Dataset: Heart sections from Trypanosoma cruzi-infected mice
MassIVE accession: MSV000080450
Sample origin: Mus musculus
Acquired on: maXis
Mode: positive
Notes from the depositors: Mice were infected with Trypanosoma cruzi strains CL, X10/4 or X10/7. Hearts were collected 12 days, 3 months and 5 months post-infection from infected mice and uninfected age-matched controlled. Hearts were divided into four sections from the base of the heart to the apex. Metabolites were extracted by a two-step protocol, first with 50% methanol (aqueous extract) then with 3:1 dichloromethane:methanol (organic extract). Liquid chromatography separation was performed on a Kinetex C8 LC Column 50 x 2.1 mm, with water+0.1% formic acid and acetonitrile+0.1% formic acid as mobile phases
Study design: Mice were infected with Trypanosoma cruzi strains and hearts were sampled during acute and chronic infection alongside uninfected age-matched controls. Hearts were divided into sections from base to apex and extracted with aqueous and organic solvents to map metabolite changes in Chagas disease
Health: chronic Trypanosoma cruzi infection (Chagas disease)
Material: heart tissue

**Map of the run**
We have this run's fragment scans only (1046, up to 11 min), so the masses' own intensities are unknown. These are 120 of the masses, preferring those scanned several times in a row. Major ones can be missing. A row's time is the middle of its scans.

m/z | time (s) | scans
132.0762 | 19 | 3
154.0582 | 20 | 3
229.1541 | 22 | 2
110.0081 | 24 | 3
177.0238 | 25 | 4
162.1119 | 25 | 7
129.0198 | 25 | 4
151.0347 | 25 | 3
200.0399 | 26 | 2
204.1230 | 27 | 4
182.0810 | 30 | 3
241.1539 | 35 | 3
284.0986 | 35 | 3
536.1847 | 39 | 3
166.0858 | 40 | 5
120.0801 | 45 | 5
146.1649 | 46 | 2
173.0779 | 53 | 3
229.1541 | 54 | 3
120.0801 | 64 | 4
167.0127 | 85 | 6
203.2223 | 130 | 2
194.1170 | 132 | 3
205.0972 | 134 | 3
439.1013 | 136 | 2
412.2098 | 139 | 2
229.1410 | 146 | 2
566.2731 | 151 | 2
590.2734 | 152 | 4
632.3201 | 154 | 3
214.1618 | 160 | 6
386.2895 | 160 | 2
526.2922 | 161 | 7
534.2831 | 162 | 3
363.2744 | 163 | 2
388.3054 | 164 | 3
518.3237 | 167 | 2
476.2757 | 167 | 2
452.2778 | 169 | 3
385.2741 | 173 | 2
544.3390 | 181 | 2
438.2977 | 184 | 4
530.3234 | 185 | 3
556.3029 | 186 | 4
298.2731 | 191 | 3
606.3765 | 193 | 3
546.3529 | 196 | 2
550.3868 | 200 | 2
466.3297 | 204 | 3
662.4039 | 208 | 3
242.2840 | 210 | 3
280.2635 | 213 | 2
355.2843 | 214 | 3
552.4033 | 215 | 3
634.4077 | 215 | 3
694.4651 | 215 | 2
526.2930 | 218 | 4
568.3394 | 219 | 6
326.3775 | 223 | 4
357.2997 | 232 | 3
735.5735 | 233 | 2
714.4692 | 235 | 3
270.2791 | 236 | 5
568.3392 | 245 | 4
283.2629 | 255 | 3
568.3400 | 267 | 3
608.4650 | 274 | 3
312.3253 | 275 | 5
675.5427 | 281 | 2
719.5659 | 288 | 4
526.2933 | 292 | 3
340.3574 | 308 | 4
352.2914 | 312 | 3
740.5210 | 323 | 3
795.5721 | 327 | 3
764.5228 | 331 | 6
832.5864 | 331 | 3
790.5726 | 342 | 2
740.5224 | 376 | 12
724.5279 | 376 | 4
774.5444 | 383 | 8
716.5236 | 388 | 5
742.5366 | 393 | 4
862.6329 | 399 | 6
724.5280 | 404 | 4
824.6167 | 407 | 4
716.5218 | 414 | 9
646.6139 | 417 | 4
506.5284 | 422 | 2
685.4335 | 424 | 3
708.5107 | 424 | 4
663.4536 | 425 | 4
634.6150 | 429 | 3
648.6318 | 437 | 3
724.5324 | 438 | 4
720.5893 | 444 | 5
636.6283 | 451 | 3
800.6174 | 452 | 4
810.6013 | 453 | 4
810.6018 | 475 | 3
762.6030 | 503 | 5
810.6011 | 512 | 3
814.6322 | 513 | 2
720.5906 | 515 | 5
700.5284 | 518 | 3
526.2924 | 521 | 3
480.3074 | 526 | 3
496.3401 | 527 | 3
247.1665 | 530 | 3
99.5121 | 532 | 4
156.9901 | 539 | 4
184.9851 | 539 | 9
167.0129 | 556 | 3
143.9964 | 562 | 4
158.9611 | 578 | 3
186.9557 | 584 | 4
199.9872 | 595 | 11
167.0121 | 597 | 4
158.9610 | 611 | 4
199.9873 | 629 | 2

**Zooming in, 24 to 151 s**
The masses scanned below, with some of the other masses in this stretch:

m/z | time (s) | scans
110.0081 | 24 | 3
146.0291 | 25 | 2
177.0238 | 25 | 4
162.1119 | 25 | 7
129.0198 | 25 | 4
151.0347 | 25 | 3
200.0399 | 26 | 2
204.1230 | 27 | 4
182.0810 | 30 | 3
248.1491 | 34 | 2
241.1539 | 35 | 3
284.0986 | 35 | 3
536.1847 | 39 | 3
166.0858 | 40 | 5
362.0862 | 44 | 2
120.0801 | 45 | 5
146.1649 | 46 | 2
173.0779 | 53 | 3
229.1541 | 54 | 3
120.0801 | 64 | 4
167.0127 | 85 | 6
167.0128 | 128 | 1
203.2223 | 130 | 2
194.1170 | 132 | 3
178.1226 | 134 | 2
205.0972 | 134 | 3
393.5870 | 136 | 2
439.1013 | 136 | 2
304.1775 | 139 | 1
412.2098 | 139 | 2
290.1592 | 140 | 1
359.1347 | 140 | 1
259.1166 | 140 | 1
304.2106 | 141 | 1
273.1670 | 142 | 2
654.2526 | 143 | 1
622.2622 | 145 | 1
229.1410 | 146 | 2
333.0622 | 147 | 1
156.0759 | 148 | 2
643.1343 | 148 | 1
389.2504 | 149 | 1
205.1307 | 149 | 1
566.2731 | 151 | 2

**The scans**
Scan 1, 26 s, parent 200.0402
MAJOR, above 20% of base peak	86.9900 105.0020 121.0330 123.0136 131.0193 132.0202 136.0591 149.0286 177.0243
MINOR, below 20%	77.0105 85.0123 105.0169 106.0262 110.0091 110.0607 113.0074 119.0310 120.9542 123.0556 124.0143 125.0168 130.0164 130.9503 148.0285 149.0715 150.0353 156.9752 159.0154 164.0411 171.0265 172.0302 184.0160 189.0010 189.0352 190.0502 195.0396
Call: Fragments with one fitting formula: 110.0607 C6H8NO+, 105.0169 C3H5O4+. No formula scored well. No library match.

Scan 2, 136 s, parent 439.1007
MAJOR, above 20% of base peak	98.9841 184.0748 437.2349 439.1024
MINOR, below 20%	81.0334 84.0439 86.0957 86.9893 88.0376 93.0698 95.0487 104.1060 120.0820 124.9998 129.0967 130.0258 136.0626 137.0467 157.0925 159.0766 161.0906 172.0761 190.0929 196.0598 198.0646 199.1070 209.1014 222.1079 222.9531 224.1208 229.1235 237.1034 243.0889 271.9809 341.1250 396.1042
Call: Precursor loses H3PO4 to 341.1250. Fragments with one fitting formula: 104.1060 C5H14NO+, 93.0698 C7H9+, 88.0376 C3H6NO2+, 86.0957 C5H12N+, 84.0439 C4H6NO+. Often a marker: 84.0439 (glutamate or glutamine fragment); isomers are possible. No formula scored well. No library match.

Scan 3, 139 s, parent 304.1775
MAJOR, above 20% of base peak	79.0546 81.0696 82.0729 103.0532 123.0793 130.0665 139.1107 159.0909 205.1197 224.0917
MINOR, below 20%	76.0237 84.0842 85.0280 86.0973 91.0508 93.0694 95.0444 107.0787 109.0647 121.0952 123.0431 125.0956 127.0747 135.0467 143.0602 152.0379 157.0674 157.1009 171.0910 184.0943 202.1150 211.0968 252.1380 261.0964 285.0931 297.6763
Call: Ion formula probably C14H26NO6+. The call may need more than this one scan. Confidence 0.59.
Peaks: 79.0546 C6H7+; 81.0696 C6H9+; 85.0280 C4H5O2+; 86.0973 C5H12N+; 93.0694 C7H9+; 103.0532 C8H7+; 109.0647 C7H9O+ loss of C7H17NO5; 123.0431 C7H7O2+; 123.0793 C8H11O+ loss of C6H15NO5; 125.0956 C8H13O+ loss of C6H13NO5; 127.0747 C7H11O2+ loss of C7H15NO4; 139.1107 C9H15O+ loss of C5H11NO5; 157.1009 C12H13+; 184.0943 C9H14NO3+ loss of C5H12O3; 205.1197 C13H17O2+; 211.0968 C11H15O4+; 224.0917 C11H14NO4+

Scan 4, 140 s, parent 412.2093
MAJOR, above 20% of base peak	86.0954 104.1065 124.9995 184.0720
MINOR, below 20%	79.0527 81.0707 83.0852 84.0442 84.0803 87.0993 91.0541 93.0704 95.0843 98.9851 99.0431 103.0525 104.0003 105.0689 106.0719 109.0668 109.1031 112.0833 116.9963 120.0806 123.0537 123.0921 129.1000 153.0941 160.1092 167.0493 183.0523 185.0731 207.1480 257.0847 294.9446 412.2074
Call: A weak lead: LPC 9:1;O, C17H34NO8P, [M+H]+. Confidence 0.85.
Peaks: 79.0527 C6H7+; 81.0707 C6H9+; 84.0442 C4H6NO+; 84.0803 C5H10N+; 86.0954 C5H12N+; 91.0541 C7H7+; 93.0704 C7H9+; 95.0843 C7H11+; 98.9851 H4O4P+; 104.1065 C5H14NO+; 120.0806 C8H10N+; 167.0493 C12H7O+; 412.2074 C17H35NO8P+ (precursor)

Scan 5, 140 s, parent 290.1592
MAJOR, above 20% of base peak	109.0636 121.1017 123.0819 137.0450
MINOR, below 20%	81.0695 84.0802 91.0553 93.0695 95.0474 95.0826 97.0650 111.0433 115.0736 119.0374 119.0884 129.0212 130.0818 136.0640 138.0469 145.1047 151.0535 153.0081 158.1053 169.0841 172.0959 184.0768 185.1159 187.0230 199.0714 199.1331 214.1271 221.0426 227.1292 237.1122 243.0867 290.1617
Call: Ion formula probably C13H24NO6+. A better scan would help confirm this. Confidence 0.78.
Peaks: 81.0695 C6H9+; 84.0802 C5H10N+; 93.0695 C7H9+ loss of C6H15NO6; 95.0474 C6H7O+ loss of C7H17NO5; 97.0650 C6H9O+ loss of C7H15NO5; 109.0636 C7H9O+ loss of C6H15NO5; 111.0433 C6H7O2+ loss of C7H17NO4; 115.0736 C6H11O2+ loss of C7H13NO4; 121.1017 C9H13+ loss of C4H11NO6; 137.0450 C4H9O5+ loss of C9H15NO; 151.0535 C12H7+; 169.0841 C9H13O3+ loss of C4H11NO3; 172.0959 C8H14NO3+ loss of C5H10O3; 185.1159 C10H17O3+ loss of C3H7NO3; 199.1331 C11H19O3+ loss of C2H5NO3; 237.1122 C13H17O4+ loss of 2 H2O + NH3

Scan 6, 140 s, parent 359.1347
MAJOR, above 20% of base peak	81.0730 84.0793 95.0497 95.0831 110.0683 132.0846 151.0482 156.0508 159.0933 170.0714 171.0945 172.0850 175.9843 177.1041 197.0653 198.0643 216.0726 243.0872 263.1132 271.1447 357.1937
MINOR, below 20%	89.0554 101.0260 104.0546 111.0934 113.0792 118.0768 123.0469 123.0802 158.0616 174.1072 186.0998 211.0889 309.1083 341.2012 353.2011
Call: Ion formula probably C17H19N4O5+. Confidence 0.76.
Peaks: 84.0793 C5H10N+; 95.0497 C6H7O+; 123.0802 C8H11O+; 151.0482 C7H7N2O2+; 172.0850 C10H10N3+ loss of C7H9NO5; 186.0998 C11H12N3+ loss of C6H7NO5; 197.0653 C7H9N4O3+ loss of C10H10O2; 198.0643 C11H8N3O+ loss of C6H11NO4; 243.0872 C12H11N4O2+ loss of C5H8O3; 263.1132 C12H15N4O3+ loss of C5H4O2; 271.1447 C16H19N2O2+ loss of CN2O3

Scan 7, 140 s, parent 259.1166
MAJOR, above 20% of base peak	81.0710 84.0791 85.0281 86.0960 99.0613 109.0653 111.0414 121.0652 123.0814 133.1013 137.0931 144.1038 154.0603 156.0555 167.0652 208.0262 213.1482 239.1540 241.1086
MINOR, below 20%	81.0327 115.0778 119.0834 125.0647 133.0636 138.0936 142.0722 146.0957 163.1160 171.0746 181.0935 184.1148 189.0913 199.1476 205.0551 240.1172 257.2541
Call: Fragments with one fitting formula: 146.0957 C10H12N+, 133.1013 C10H13+, 109.0653 C7H9O+, 86.0960 C5H12N+, 85.0281 C4H5O2+, 84.0791 C5H10N+. Often a marker: 86.0960 (leucine or isoleucine immonium), 84.0791 (lysine or pipecolate immonium); isomers are possible. No formula scored well. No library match.

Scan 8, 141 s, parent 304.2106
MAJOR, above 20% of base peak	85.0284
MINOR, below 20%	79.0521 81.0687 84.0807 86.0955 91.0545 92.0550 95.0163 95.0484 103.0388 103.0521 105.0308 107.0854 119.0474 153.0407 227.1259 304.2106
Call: Composition C15H30NO5+; not identified further. Confidence 0.92. Class: Fatty Acyls. A better scan would help confirm this.
Peaks: 81.0687 C6H9+; 84.0807 C5H10N+; 85.0284 C4H5O2+; 91.0545 C7H7+; 95.0484 C6H7O+; 103.0388 C4H7O3+; 304.2106 C15H30NO5+ (precursor)

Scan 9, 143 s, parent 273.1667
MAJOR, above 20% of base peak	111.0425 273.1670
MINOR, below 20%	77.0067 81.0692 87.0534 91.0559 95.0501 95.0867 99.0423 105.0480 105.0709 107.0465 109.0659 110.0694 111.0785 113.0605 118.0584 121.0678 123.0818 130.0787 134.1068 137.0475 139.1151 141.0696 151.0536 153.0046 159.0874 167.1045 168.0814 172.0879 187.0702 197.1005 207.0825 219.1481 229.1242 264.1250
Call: Fragments with one fitting formula: 141.0696 C11H9+, 87.0534 C3H7N2O+. No formula scored well. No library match.

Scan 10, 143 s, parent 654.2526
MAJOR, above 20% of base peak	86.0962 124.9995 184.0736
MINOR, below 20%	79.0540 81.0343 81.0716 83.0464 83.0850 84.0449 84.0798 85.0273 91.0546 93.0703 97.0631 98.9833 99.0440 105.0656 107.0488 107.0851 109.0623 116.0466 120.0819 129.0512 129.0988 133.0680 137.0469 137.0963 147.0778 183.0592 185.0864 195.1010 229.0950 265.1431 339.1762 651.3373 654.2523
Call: Fragments with one fitting formula: 137.0963 C9H13O+, 107.0851 C8H11+, 93.0703 C7H9+, 91.0546 C7H7+, 86.0962 C5H12N+, 84.0798 C5H10N+, 84.0449 C4H6NO+, 83.0850 C6H11+, 81.0343 C5H5O+, 79.0540 C6H7+. Often a marker: 91.0546 (benzyl or tropylium); isomers are possible. No formula scored well. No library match.

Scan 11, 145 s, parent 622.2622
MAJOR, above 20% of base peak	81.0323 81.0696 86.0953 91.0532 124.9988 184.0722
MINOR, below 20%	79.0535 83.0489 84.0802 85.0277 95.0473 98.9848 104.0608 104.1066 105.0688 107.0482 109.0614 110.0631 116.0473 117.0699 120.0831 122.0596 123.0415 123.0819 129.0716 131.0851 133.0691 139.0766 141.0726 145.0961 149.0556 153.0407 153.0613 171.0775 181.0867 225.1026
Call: Fragments with one fitting formula: 131.0851 C10H11+, 117.0699 C9H9+, 104.1066 C5H14NO+, 86.0953 C5H12N+, 84.0802 C5H10N+, 81.0696 C6H9+. Formula candidates: C32H41NNaO10+, score 0.09. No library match.

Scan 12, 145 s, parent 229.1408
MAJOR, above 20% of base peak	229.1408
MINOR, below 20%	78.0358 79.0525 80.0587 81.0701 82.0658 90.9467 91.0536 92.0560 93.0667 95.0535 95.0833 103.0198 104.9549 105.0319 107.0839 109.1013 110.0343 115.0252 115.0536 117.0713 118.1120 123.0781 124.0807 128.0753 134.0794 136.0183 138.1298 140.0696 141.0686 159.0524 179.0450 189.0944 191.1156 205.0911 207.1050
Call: Fragments with one fitting formula: 82.0658 C5H8N+. No formula scored well. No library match.

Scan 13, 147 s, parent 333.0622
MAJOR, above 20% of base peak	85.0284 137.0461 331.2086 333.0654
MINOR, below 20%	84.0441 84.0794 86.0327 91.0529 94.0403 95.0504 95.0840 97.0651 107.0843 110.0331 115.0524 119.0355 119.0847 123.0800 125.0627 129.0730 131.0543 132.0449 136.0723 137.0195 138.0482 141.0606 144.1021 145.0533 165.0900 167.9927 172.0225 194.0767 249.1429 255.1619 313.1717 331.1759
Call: Fragments with one fitting formula: 110.0331 C4H4N3O+, 85.0284 C4H5O2+, 84.0794 C5H10N+. No formula scored well. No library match.

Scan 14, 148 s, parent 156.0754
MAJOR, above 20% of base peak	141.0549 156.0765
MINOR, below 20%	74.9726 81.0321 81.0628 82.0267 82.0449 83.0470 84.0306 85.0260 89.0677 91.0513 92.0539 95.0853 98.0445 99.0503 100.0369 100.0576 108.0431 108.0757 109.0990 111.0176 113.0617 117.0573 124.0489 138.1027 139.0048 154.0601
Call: Composition C6H10N3O2+; not identified further. A better scan would help confirm this.

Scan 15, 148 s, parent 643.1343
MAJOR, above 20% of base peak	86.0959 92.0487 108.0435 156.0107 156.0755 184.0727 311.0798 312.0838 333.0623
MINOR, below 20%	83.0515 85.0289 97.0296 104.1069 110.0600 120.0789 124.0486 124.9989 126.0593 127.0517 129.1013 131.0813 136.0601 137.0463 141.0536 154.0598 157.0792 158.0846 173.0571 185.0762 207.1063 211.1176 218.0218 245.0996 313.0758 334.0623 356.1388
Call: Fragments with one fitting formula: 104.1069 C5H14NO+, 86.0959 C5H12N+, 85.0289 C4H5O2+. No formula scored well. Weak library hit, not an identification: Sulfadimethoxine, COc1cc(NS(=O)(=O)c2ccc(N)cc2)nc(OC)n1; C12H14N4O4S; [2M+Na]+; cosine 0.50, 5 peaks.

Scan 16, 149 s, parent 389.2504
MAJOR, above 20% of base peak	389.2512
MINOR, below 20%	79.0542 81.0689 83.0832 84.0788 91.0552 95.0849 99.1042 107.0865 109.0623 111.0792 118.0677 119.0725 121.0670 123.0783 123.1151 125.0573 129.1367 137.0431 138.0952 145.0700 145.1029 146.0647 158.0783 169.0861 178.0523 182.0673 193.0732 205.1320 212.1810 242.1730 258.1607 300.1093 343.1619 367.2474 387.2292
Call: Fragments with one fitting formula: 129.1367 C7H17N2+, 84.0788 C5H10N+, 79.0542 C6H7+. Often a marker: 84.0788 (lysine or pipecolate immonium); isomers are possible. No formula scored well. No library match.

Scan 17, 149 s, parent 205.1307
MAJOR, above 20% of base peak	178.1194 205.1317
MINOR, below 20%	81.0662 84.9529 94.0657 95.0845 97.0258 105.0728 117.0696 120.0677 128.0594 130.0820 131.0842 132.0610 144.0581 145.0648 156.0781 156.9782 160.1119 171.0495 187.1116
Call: Precursor loses HCN to 178.1194. Fragments with one fitting formula: 94.0657 C6H8N+. No formula scored well. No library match.

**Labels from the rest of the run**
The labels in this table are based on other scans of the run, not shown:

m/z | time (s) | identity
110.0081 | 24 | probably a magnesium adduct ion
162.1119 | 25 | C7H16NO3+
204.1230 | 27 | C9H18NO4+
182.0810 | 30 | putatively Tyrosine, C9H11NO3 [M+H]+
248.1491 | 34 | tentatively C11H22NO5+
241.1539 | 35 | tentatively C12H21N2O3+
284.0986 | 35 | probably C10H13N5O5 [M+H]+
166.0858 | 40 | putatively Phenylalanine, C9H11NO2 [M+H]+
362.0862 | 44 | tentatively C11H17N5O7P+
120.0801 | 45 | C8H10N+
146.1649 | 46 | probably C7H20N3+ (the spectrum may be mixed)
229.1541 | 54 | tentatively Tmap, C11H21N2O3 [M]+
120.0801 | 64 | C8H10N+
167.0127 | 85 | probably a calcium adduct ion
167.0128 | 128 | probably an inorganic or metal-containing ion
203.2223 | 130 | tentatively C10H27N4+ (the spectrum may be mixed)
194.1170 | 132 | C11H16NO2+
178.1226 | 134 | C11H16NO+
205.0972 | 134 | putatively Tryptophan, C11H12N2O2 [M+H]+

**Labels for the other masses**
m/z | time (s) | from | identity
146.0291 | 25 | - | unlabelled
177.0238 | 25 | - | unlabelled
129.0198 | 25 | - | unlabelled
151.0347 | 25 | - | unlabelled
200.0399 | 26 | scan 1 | unlabelled
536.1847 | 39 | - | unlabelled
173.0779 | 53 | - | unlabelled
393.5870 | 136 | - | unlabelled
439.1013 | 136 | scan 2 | unlabelled
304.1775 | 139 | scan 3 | tentatively C14H26NO6+
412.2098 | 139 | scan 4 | tentatively LPC 9:1;O, C17H34NO8P [M+H]+
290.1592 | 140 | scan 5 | tentatively C13H24NO6+
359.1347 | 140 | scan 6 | tentatively C17H19N4O5+
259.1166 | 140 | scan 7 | unlabelled
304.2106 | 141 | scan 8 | probably C15H30NO5+
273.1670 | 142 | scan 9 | unlabelled
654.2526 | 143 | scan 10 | unlabelled
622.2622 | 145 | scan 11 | unlabelled
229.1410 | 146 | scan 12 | unlabelled
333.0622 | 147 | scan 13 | unlabelled
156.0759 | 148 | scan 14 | probably C6H10N3O2+
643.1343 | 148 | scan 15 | unlabelled
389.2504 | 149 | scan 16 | unlabelled
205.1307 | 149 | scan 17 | unlabelled
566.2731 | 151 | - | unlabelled